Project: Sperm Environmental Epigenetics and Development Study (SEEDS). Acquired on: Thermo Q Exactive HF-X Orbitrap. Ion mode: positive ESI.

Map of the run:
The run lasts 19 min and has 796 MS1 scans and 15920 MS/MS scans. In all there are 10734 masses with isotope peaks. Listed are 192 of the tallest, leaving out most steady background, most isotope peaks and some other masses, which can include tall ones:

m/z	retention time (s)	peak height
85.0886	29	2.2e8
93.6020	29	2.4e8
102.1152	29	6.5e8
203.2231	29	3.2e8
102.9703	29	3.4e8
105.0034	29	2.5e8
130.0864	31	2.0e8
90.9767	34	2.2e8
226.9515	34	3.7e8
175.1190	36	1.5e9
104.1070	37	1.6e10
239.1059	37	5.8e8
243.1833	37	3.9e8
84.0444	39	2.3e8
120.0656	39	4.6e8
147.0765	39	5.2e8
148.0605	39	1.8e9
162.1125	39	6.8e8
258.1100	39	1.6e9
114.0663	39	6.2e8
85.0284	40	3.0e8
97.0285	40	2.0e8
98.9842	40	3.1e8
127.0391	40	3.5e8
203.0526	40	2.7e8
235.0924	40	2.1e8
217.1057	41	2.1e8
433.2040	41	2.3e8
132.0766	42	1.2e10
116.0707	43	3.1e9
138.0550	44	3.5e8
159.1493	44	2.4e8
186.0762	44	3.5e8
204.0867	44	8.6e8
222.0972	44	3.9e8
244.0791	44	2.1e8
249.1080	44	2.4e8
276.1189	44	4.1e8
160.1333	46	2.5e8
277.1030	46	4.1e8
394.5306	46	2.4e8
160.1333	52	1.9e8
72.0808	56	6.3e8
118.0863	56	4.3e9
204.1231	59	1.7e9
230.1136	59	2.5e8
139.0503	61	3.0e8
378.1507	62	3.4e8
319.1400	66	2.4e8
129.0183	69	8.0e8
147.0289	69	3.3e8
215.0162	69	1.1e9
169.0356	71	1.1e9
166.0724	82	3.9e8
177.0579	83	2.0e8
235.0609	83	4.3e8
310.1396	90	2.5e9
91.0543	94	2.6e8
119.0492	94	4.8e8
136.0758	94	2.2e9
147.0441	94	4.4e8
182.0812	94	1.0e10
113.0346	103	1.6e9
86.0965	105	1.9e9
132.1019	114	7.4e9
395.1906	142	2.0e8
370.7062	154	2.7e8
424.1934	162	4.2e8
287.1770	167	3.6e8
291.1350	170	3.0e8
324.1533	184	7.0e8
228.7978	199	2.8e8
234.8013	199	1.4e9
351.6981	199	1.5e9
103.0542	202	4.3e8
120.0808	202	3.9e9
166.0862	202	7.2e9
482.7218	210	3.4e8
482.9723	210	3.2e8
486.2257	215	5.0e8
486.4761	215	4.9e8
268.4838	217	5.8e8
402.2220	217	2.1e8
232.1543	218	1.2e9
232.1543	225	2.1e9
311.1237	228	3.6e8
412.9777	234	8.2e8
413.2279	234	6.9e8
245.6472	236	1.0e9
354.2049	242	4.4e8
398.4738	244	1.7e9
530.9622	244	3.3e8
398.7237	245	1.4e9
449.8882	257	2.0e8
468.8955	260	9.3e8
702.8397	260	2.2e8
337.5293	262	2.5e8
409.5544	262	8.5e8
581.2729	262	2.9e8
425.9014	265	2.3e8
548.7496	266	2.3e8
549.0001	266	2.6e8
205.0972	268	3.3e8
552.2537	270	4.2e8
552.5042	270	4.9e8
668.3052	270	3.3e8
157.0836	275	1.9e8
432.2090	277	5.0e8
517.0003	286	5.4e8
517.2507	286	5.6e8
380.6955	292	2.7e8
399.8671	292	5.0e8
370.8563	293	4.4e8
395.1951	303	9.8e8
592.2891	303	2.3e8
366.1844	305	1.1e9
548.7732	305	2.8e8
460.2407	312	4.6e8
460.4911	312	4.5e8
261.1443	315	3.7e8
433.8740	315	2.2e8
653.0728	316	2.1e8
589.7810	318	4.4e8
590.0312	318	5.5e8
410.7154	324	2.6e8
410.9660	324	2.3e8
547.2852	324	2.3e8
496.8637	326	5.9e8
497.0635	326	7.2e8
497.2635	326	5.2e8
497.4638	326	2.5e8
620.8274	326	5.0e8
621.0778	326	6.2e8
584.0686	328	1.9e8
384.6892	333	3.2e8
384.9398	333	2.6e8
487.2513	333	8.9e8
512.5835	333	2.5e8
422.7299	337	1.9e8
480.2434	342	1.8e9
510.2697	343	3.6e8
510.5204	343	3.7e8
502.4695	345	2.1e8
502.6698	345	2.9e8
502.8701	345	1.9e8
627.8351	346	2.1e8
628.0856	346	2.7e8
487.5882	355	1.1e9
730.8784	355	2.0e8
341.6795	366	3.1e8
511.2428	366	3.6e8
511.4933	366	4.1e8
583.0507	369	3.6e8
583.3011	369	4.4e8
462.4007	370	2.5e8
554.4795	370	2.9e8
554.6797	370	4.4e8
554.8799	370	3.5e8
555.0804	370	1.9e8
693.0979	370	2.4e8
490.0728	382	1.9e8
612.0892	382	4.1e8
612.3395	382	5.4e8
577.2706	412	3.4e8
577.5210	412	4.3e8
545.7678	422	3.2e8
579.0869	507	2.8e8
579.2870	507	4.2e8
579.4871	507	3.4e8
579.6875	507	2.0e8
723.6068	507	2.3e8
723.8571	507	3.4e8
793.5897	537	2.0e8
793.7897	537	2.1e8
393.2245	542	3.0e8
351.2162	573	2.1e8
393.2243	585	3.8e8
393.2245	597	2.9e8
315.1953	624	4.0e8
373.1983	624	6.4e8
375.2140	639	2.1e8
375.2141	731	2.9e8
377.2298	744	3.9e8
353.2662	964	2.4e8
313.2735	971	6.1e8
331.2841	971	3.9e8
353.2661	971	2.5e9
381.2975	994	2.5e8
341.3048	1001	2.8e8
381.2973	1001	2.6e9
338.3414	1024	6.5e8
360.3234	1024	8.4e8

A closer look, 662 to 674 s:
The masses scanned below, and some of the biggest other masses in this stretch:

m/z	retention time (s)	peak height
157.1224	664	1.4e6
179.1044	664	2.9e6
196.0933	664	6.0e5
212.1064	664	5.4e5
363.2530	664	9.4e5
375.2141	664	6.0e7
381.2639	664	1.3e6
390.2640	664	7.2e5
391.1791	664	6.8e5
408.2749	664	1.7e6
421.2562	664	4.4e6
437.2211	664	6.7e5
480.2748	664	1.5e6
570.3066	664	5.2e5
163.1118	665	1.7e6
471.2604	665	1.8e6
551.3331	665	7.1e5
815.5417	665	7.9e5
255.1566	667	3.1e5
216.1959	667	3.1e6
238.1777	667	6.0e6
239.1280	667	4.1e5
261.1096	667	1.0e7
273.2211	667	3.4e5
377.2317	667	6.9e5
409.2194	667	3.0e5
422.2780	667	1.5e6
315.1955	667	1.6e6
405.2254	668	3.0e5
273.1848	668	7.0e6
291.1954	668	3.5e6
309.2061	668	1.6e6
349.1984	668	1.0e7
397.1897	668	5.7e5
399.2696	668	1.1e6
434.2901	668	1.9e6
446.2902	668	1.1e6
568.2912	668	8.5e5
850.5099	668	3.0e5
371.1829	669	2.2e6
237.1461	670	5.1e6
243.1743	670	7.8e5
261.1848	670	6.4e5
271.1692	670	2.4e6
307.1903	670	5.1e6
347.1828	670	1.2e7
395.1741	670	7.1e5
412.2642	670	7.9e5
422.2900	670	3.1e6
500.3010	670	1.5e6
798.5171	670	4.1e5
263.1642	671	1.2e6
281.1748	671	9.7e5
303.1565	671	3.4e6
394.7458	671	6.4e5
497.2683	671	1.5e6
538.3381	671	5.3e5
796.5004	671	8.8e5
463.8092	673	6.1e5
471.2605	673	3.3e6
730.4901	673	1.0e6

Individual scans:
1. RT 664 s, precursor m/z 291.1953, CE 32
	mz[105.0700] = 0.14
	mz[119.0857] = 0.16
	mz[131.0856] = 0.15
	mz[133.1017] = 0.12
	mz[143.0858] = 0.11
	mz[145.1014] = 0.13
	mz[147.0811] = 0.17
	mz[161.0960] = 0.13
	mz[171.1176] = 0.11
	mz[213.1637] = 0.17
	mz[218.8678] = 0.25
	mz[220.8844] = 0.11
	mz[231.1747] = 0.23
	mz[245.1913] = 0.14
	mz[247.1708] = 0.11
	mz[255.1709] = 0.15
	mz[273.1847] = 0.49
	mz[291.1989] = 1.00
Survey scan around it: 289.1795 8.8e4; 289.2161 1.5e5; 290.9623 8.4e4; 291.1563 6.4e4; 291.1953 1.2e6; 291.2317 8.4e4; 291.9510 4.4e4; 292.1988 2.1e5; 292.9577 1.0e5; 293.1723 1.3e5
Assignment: Mass differences fit H2O to 273.1847, C2H4O2 to 231.1747. Low-mass fragments fit 145.1014 C11H13+, 133.1017 C10H13+, 131.0856 C10H11+, 119.0857 C9H11+, 105.0700 C8H9+.

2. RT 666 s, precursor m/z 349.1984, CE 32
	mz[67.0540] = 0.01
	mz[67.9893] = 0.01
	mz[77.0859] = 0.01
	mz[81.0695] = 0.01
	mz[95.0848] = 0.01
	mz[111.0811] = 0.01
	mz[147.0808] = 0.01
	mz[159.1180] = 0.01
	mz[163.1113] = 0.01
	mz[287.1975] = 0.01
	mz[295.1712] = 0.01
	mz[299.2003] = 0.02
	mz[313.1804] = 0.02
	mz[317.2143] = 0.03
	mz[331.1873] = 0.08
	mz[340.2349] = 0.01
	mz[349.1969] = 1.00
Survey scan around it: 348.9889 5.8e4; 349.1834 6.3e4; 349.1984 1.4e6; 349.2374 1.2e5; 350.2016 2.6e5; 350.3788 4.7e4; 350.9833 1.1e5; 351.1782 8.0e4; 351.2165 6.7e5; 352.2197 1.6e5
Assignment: Mass differences fit H2O to 331.1873. Assigned product ions: 331.1873 C18H28NaO4+, 287.1975 C17H28NaO2+, 147.0808 C10H11O+, 81.0695 C6H9+. Likely formula C18H30O5 ([M+Na]+, ion C18H30NaO5+). Estimated probability 0.74.
Chance of each structure for C18H30O5 [M+Na]+:
- 2,3-Dinor-PGE1, CCCCCC(O)C=CC1C(O)CC(=O)C1CCCCC(=O)O, p=0.07
- 16-E1c-PhytoP, CCC(O)C=CC1C(O)CC(=O)C1CCCCCCCC(=O)O, p=0.05
- none of these, p=0.88

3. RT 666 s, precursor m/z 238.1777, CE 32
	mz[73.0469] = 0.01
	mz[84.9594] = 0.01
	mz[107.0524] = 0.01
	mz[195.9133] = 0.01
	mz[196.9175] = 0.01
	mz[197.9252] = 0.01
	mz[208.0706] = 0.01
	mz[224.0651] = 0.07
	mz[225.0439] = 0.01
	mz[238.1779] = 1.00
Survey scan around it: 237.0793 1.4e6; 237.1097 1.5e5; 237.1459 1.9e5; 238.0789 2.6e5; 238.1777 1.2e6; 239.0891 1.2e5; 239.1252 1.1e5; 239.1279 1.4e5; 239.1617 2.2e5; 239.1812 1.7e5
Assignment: Ion formula C12H25NNaO2+; adduct and structure open. Another ion of the same compound would help confirm this.

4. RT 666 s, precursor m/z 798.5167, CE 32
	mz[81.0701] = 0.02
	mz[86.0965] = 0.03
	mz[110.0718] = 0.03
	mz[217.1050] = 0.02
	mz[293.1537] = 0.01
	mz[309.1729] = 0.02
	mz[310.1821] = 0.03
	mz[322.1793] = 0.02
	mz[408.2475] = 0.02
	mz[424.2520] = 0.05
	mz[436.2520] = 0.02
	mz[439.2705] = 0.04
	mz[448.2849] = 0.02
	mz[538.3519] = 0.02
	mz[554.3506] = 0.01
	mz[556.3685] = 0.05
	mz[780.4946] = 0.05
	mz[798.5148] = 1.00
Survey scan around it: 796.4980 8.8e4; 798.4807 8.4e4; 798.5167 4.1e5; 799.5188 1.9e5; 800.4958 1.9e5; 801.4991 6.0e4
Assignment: Low-mass fragments fit 110.0718 C5H8N3+, 86.0965 C5H12N+, 81.0701 C6H9+. Often a marker: 110.0718 (histidine immonium), 86.0965 (leucine or isoleucine immonium); isomers are possible.

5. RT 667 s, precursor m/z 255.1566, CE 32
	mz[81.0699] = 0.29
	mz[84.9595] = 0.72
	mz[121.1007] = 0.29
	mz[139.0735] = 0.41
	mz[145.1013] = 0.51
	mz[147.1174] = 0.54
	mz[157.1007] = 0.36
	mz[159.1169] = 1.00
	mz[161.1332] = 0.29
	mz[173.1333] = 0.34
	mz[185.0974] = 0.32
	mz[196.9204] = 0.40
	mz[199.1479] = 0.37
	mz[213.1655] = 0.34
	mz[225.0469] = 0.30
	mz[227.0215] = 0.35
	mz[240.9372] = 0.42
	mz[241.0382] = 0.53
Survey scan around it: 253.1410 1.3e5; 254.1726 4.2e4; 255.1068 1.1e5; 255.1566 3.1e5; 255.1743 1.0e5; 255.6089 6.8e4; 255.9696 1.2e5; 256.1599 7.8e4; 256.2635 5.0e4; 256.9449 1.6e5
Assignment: Unassigned.

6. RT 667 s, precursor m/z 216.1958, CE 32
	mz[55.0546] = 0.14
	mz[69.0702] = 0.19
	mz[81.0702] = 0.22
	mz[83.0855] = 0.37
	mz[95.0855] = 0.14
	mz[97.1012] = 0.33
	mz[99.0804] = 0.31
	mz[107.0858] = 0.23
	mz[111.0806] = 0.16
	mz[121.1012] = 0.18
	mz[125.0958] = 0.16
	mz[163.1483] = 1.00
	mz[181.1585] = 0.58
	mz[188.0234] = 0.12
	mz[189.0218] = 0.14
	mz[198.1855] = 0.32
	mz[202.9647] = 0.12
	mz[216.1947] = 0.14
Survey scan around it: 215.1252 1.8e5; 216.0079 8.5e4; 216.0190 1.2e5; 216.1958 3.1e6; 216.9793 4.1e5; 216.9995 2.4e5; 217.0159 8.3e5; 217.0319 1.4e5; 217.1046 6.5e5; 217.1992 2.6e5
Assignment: Fragment formulas: 198.1855 C12H24NO+, 181.1585 C12H21O+, 163.1483 C12H19+, 99.0804 C6H11O+, 97.1012 C7H13+, 83.0855 C6H11+. Ion formula C12H26NO2+; adduct and structure open. Estimated probability 1.00.

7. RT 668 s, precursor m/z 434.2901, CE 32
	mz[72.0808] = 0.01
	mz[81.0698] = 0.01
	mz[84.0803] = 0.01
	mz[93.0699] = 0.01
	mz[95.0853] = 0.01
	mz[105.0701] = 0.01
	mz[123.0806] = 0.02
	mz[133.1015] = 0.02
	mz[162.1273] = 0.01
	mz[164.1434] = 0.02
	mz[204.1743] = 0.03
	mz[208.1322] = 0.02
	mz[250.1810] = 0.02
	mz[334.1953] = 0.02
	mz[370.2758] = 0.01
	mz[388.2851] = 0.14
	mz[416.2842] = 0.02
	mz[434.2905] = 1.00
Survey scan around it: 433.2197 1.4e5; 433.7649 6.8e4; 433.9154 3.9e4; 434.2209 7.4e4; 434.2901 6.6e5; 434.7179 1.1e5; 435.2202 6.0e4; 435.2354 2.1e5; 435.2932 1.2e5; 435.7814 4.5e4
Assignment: Assigned product ions: 388.2851 C24H38NO3+, 204.1743 C14H22N+, 164.1434 C11H18N+, 133.1015 C10H13+. Ion formula probably C25H40NO5+. Estimated probability 0.59.

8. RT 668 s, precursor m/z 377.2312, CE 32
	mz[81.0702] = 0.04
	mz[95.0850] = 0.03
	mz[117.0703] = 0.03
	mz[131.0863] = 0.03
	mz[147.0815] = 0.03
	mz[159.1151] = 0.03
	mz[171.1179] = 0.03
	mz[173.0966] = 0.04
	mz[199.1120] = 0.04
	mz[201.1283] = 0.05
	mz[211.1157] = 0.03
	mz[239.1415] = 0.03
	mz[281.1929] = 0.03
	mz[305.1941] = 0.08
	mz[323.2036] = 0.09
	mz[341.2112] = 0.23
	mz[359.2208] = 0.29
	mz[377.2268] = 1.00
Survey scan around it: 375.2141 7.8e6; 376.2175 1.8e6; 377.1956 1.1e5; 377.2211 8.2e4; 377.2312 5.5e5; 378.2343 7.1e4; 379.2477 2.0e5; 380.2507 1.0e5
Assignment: Mass differences fit H2O to 359.2208, 2 H2O to 341.2112. Low-mass fragments fit 117.0703 C9H9+, 81.0702 C6H9+.

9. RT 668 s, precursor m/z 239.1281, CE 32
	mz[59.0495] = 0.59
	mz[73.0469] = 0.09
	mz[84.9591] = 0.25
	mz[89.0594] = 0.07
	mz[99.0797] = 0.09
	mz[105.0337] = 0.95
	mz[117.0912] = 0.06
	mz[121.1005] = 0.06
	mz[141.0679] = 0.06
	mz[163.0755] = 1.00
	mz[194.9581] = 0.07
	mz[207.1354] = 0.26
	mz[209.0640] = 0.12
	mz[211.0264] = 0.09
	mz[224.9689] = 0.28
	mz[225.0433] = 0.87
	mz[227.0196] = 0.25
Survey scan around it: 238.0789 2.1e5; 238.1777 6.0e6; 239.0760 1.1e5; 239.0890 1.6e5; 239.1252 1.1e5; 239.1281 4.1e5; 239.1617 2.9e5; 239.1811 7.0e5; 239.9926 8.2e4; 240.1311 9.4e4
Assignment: Ion formula probably C13H19O4+. This spectrum alone may not be enough to confirm it. Estimated probability 0.81. The spectrum may be mixed.

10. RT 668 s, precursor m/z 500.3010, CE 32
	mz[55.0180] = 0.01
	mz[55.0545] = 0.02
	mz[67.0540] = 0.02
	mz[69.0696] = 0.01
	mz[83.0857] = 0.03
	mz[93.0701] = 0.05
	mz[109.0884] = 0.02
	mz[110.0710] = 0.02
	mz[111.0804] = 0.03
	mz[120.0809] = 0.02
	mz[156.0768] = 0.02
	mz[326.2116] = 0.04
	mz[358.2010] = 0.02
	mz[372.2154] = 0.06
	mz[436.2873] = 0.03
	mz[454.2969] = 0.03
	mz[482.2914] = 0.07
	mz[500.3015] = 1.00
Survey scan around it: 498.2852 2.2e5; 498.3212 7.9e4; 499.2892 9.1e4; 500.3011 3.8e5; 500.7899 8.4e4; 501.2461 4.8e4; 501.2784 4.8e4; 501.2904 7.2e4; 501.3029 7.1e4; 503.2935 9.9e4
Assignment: Ion formula C29H42NO6+; adduct and structure open. Estimated probability 0.93.

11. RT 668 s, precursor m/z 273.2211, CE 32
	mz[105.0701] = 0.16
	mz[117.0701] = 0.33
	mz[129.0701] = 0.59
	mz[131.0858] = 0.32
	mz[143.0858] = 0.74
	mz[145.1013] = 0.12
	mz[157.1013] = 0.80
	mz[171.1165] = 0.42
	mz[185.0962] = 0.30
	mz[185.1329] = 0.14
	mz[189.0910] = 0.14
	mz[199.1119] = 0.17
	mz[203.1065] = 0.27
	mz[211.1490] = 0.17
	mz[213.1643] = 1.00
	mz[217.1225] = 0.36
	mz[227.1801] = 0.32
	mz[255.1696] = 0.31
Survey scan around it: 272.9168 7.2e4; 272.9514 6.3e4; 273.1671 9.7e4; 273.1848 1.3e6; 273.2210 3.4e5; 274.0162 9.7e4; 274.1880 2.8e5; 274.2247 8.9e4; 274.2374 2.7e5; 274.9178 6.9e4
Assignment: Fragments: 213.1643 C16H21+, 157.1013 C12H13+, 143.0858 C11H11+, 129.0701 C10H9+. Ion formula C19H29O+; adduct and structure open. Estimated probability 0.91.

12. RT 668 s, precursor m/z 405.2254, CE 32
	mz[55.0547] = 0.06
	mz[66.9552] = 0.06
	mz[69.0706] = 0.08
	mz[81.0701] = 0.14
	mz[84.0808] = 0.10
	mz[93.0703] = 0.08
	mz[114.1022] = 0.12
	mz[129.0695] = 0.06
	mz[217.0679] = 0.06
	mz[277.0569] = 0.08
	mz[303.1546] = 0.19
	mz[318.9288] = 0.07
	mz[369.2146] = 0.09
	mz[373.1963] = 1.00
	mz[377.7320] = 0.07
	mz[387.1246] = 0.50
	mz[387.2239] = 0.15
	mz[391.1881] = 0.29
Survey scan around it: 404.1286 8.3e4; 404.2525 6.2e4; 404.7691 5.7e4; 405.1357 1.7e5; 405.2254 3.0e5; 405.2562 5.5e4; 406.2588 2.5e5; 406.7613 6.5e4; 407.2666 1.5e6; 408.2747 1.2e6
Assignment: Low-mass fragments fit 129.0695 C10H9+, 114.1022 C5H12N3+, 93.0703 C7H9+, 84.0808 C5H10N+, 81.0701 C6H9+.

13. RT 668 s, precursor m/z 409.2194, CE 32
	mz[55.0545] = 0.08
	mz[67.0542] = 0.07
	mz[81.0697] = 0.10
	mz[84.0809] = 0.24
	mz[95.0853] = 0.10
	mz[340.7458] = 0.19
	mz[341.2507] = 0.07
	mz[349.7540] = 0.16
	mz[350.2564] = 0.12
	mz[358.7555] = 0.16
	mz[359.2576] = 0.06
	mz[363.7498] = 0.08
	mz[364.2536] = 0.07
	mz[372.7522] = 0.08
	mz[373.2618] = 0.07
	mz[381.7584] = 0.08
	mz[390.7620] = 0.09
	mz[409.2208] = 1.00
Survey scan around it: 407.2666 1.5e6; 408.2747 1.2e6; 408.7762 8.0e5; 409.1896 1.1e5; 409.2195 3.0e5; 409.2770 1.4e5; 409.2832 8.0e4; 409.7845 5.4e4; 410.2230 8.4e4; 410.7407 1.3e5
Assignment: Low-mass fragments fit 95.0853 C7H11+, 84.0809 C5H10N+, 81.0697 C6H9+, 67.0542 C5H7+, 55.0545 C4H7+. Often a marker: 84.0809 (lysine or pipecolate immonium); isomers are possible. The spectrum may be mixed.

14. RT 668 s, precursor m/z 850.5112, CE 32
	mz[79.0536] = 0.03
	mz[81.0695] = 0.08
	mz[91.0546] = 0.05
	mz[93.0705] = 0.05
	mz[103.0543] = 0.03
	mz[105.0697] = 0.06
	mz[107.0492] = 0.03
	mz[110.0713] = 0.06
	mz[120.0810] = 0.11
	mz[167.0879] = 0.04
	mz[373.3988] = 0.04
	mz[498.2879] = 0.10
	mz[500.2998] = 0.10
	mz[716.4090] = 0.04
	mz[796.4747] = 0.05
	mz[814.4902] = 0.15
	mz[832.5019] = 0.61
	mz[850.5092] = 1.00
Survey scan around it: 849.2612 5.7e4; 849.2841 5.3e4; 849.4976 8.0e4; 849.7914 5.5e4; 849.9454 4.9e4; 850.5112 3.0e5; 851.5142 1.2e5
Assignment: Mass differences fit H2O to 832.5019, 2 H2O to 814.4902. Low-mass fragments fit 120.0810 C8H10N+, 110.0713 C5H8N3+, 105.0697 C8H9+, 91.0546 C7H7+, 81.0695 C6H9+. Often a marker: 120.0810 (phenylalanine immonium); isomers are possible.

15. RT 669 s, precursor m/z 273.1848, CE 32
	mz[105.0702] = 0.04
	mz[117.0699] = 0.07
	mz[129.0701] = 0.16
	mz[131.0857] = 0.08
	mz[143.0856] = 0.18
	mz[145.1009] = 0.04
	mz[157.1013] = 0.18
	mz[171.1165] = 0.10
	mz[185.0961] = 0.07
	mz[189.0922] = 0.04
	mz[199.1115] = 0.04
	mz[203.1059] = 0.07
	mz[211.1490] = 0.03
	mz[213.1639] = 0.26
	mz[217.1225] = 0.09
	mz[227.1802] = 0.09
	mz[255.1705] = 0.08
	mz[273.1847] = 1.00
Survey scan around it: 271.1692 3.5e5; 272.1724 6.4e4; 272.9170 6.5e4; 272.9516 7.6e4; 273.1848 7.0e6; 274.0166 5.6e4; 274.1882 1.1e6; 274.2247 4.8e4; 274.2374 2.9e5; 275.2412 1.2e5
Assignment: Peaks explained: 227.1802 C17H23+, 213.1639 C16H21+, 171.1165 C13H15+, 157.1013 C12H13+, 143.0856 C11H11+, 129.0701 C10H9+. Ion formula C18H25O2+; adduct and structure open. Estimated probability 0.99.

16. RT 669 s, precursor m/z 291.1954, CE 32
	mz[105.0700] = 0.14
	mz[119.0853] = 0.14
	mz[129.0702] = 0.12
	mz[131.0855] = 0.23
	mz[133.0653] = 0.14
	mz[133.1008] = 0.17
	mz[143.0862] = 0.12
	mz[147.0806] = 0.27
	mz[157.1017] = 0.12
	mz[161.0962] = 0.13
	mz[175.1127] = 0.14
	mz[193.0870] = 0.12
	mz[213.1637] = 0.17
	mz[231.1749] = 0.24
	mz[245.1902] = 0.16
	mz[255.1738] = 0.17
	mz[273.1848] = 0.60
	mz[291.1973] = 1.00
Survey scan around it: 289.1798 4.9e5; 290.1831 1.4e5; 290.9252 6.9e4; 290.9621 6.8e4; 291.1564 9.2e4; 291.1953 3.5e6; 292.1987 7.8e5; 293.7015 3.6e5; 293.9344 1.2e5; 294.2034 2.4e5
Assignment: Ion formula C18H27O3+; adduct and structure open. Estimated probability 1.00.

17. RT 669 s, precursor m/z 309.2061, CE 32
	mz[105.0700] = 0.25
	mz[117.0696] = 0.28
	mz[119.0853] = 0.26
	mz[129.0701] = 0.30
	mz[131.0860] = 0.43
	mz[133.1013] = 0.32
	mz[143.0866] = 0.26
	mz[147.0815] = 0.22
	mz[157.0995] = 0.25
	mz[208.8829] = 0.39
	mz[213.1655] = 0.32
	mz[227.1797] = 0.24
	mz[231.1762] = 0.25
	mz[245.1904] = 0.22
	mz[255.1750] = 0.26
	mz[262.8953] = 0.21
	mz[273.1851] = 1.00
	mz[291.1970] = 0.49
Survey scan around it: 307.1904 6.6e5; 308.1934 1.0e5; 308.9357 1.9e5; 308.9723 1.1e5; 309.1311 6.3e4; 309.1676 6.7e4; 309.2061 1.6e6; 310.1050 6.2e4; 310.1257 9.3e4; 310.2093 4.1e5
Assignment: Mass differences fit H2O to 291.1970, 2 H2O to 273.1851, 3 H2O to 255.1750, CH2O2 + H2O to 245.1904. Low-mass fragments fit 133.1013 C10H13+, 131.0860 C10H11+, 119.0853 C9H11+, 117.0696 C9H9+, 105.0700 C8H9+.

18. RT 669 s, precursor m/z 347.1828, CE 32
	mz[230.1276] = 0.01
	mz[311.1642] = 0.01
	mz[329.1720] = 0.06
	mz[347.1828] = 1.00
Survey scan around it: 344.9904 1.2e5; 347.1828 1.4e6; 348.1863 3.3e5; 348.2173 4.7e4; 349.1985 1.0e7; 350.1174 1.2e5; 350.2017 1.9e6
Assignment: Mass differences fit H2O to 329.1720. Ion formula probably C18H28NaO5+. Estimated probability 0.67. Class: Fatty Acyls.
Chance of each structure for C18H28O5 [M+Na]+:
- CCC=CCC1C(O)CC(=O)C1C=CC(O)CCCCC(=O)O, p=0.15
- CCC1C(=O)CC(O)C1C=CC(O)CC=CCCCCC(=O)O, p=0.09
- CCC(O)C=CC1C(O)CC(=O)C1CC=CCCCCC(=O)O, p=0.06
- CCCCCC(O)C=CC1=C(CCCCC(=O)O)C(=O)CC1O (in silico), p=0.03
- none of these, p=0.67

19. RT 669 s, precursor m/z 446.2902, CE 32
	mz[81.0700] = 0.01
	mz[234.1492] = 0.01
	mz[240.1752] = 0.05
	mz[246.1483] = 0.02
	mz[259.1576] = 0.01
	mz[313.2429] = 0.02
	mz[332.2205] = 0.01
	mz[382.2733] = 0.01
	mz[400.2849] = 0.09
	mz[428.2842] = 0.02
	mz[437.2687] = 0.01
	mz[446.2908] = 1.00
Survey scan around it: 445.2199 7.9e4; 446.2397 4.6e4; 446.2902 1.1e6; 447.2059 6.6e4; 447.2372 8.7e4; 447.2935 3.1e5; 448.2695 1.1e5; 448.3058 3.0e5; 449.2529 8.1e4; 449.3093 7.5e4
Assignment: Ion formula C26H40NO5+; adduct and structure open. Estimated probability 1.00.

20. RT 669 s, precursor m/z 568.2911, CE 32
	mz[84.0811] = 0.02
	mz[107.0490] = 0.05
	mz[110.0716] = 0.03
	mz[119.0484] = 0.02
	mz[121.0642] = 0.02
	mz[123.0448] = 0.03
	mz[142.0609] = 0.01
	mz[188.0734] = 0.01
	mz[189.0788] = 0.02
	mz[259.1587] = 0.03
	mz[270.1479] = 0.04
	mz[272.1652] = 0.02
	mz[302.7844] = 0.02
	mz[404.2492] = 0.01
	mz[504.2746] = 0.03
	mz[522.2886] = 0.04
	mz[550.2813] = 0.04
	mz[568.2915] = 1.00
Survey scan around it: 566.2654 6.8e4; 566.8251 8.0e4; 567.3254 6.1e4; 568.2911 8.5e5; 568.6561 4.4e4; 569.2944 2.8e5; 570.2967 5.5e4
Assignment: Mass differences fit H2O to 550.2813, CH2O2 + H2O to 504.2746. Ion formula probably C32H42NO8+. Estimated probability 0.57.

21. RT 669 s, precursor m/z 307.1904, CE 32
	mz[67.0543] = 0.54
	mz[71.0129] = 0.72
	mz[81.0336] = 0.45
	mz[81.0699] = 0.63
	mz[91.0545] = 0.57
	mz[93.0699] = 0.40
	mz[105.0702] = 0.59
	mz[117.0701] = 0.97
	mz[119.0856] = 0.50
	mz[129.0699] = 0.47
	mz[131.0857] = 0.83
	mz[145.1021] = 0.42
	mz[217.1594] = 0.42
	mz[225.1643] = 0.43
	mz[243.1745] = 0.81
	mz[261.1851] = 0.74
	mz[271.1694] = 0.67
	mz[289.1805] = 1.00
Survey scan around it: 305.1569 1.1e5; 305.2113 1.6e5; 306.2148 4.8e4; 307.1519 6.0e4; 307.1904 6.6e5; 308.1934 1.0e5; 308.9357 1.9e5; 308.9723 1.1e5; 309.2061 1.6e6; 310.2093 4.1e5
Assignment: Fragment formulas: 289.1805 C18H25O3+, 117.0701 C9H9+. Level 3: related to the [M+H-H2O]+ ion of Prostaglandin E2, CCCCCC(O)C=CC1C(O)CC(=O)C1CC=CCCCC(=O)O, with -C2H4 (-28.0313 Da). (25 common, 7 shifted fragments) That gives C18H27O4+. The scaffold is a hypothesis.

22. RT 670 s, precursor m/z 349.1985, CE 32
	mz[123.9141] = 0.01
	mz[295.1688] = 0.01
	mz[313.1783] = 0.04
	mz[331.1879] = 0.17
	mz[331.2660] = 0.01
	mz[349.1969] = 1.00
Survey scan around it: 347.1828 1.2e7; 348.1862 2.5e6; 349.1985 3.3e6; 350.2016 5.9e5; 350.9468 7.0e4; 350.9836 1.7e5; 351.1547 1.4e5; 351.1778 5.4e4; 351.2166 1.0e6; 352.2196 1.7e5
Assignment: Mass differences fit H2O to 331.1879, 2 H2O to 313.1783. Ion formula probably C18H30NaO5+. A better scan would help confirm this. Estimated probability 0.86.

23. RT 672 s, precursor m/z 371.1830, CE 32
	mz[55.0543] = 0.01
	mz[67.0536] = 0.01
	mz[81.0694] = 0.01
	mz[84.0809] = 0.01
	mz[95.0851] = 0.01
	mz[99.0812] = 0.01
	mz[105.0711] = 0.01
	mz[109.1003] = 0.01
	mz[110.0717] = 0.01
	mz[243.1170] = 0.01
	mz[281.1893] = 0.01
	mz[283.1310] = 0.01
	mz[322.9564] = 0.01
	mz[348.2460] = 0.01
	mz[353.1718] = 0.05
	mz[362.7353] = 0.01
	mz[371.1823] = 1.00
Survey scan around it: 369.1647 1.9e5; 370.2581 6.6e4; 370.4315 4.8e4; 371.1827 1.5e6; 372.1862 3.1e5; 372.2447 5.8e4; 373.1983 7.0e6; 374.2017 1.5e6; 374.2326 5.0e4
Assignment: Mass differences fit H2O to 353.1718. Low-mass fragments fit 110.0717 C5H8N3+, 95.0851 C7H11+, 84.0809 C5H10N+, 81.0694 C6H9+, 55.0543 C4H7+. Often a marker: 84.0809 (lysine or pipecolate immonium); isomers are possible.

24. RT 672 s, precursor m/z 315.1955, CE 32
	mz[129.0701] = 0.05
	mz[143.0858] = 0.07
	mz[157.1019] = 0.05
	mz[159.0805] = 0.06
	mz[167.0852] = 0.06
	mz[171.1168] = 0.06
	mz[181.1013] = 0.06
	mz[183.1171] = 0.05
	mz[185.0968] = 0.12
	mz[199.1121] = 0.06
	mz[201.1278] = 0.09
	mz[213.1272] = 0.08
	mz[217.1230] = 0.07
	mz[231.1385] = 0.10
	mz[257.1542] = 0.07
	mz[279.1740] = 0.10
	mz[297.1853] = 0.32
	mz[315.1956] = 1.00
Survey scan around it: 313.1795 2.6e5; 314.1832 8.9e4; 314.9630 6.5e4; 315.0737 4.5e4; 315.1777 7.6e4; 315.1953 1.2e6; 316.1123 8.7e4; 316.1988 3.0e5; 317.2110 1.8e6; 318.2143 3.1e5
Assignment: Assigned ions: 297.1853 C20H25O2+, 279.1740 C20H23O+, 231.1385 C15H19O2+, 213.1272 C15H17O+, 201.1278 C14H17O+, 185.0968 C13H13O+. Ion formula C20H27O3+; adduct and structure open. Estimated probability 1.00.

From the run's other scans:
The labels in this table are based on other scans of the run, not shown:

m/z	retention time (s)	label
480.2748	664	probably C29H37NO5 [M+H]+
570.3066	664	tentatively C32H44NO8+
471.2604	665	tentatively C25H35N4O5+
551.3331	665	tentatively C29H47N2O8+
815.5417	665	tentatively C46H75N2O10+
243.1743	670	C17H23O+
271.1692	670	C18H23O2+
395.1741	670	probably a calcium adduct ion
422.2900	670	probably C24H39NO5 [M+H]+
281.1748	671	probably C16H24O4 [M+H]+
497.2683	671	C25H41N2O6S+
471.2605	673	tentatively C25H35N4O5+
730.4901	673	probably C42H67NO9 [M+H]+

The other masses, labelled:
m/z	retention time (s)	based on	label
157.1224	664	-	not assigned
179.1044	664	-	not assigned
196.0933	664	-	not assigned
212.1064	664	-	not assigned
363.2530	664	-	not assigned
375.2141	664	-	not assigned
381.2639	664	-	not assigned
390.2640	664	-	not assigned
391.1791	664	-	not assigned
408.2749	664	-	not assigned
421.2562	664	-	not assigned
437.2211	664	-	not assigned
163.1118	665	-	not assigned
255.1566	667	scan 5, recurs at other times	not assigned (perhaps background, or a peak's tail)
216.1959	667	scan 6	C12H26NO2+
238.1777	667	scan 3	probably C12H25NNaO2+
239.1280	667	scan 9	tentatively C13H19O4+ (the spectrum may be mixed)
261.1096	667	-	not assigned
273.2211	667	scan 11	C19H29O+
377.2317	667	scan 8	not assigned
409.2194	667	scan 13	not assigned
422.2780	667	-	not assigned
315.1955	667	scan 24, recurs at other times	C20H27O3+ (perhaps background, or a peak's tail)
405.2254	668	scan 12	not assigned
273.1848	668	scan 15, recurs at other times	C18H25O2+ (perhaps background, or a peak's tail)
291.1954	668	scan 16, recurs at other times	C18H27O3+ (perhaps background, or a peak's tail)
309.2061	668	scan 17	not assigned
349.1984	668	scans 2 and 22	probably C18H30O5 [M+Na]+
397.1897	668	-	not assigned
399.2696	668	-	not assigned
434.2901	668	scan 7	tentatively C25H40NO5+
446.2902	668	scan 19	C26H40NO5+
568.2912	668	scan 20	tentatively C32H42NO8+
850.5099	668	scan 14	not assigned
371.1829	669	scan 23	not assigned
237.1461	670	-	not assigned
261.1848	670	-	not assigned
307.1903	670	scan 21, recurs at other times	C18H27O4+ (perhaps background, or a peak's tail)
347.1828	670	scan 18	tentatively C18H28NaO5+
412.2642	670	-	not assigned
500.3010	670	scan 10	C29H42NO6+
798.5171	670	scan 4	not assigned
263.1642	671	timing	probably [M+H-H2O]+ of the molecule that gives 281.1748 (C16H24O4)
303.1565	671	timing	probably [M+Na]+ of the molecule that gives 281.1748 (C16H24O4)
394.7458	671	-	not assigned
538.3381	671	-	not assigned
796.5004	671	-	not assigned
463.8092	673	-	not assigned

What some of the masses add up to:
- At 671 s, 3 masses probably come from one molecule, C16H24O4: 281.1748 [M+H]+, 303.1565 [M+Na]+ and 263.1642 [M+H-H2O]+.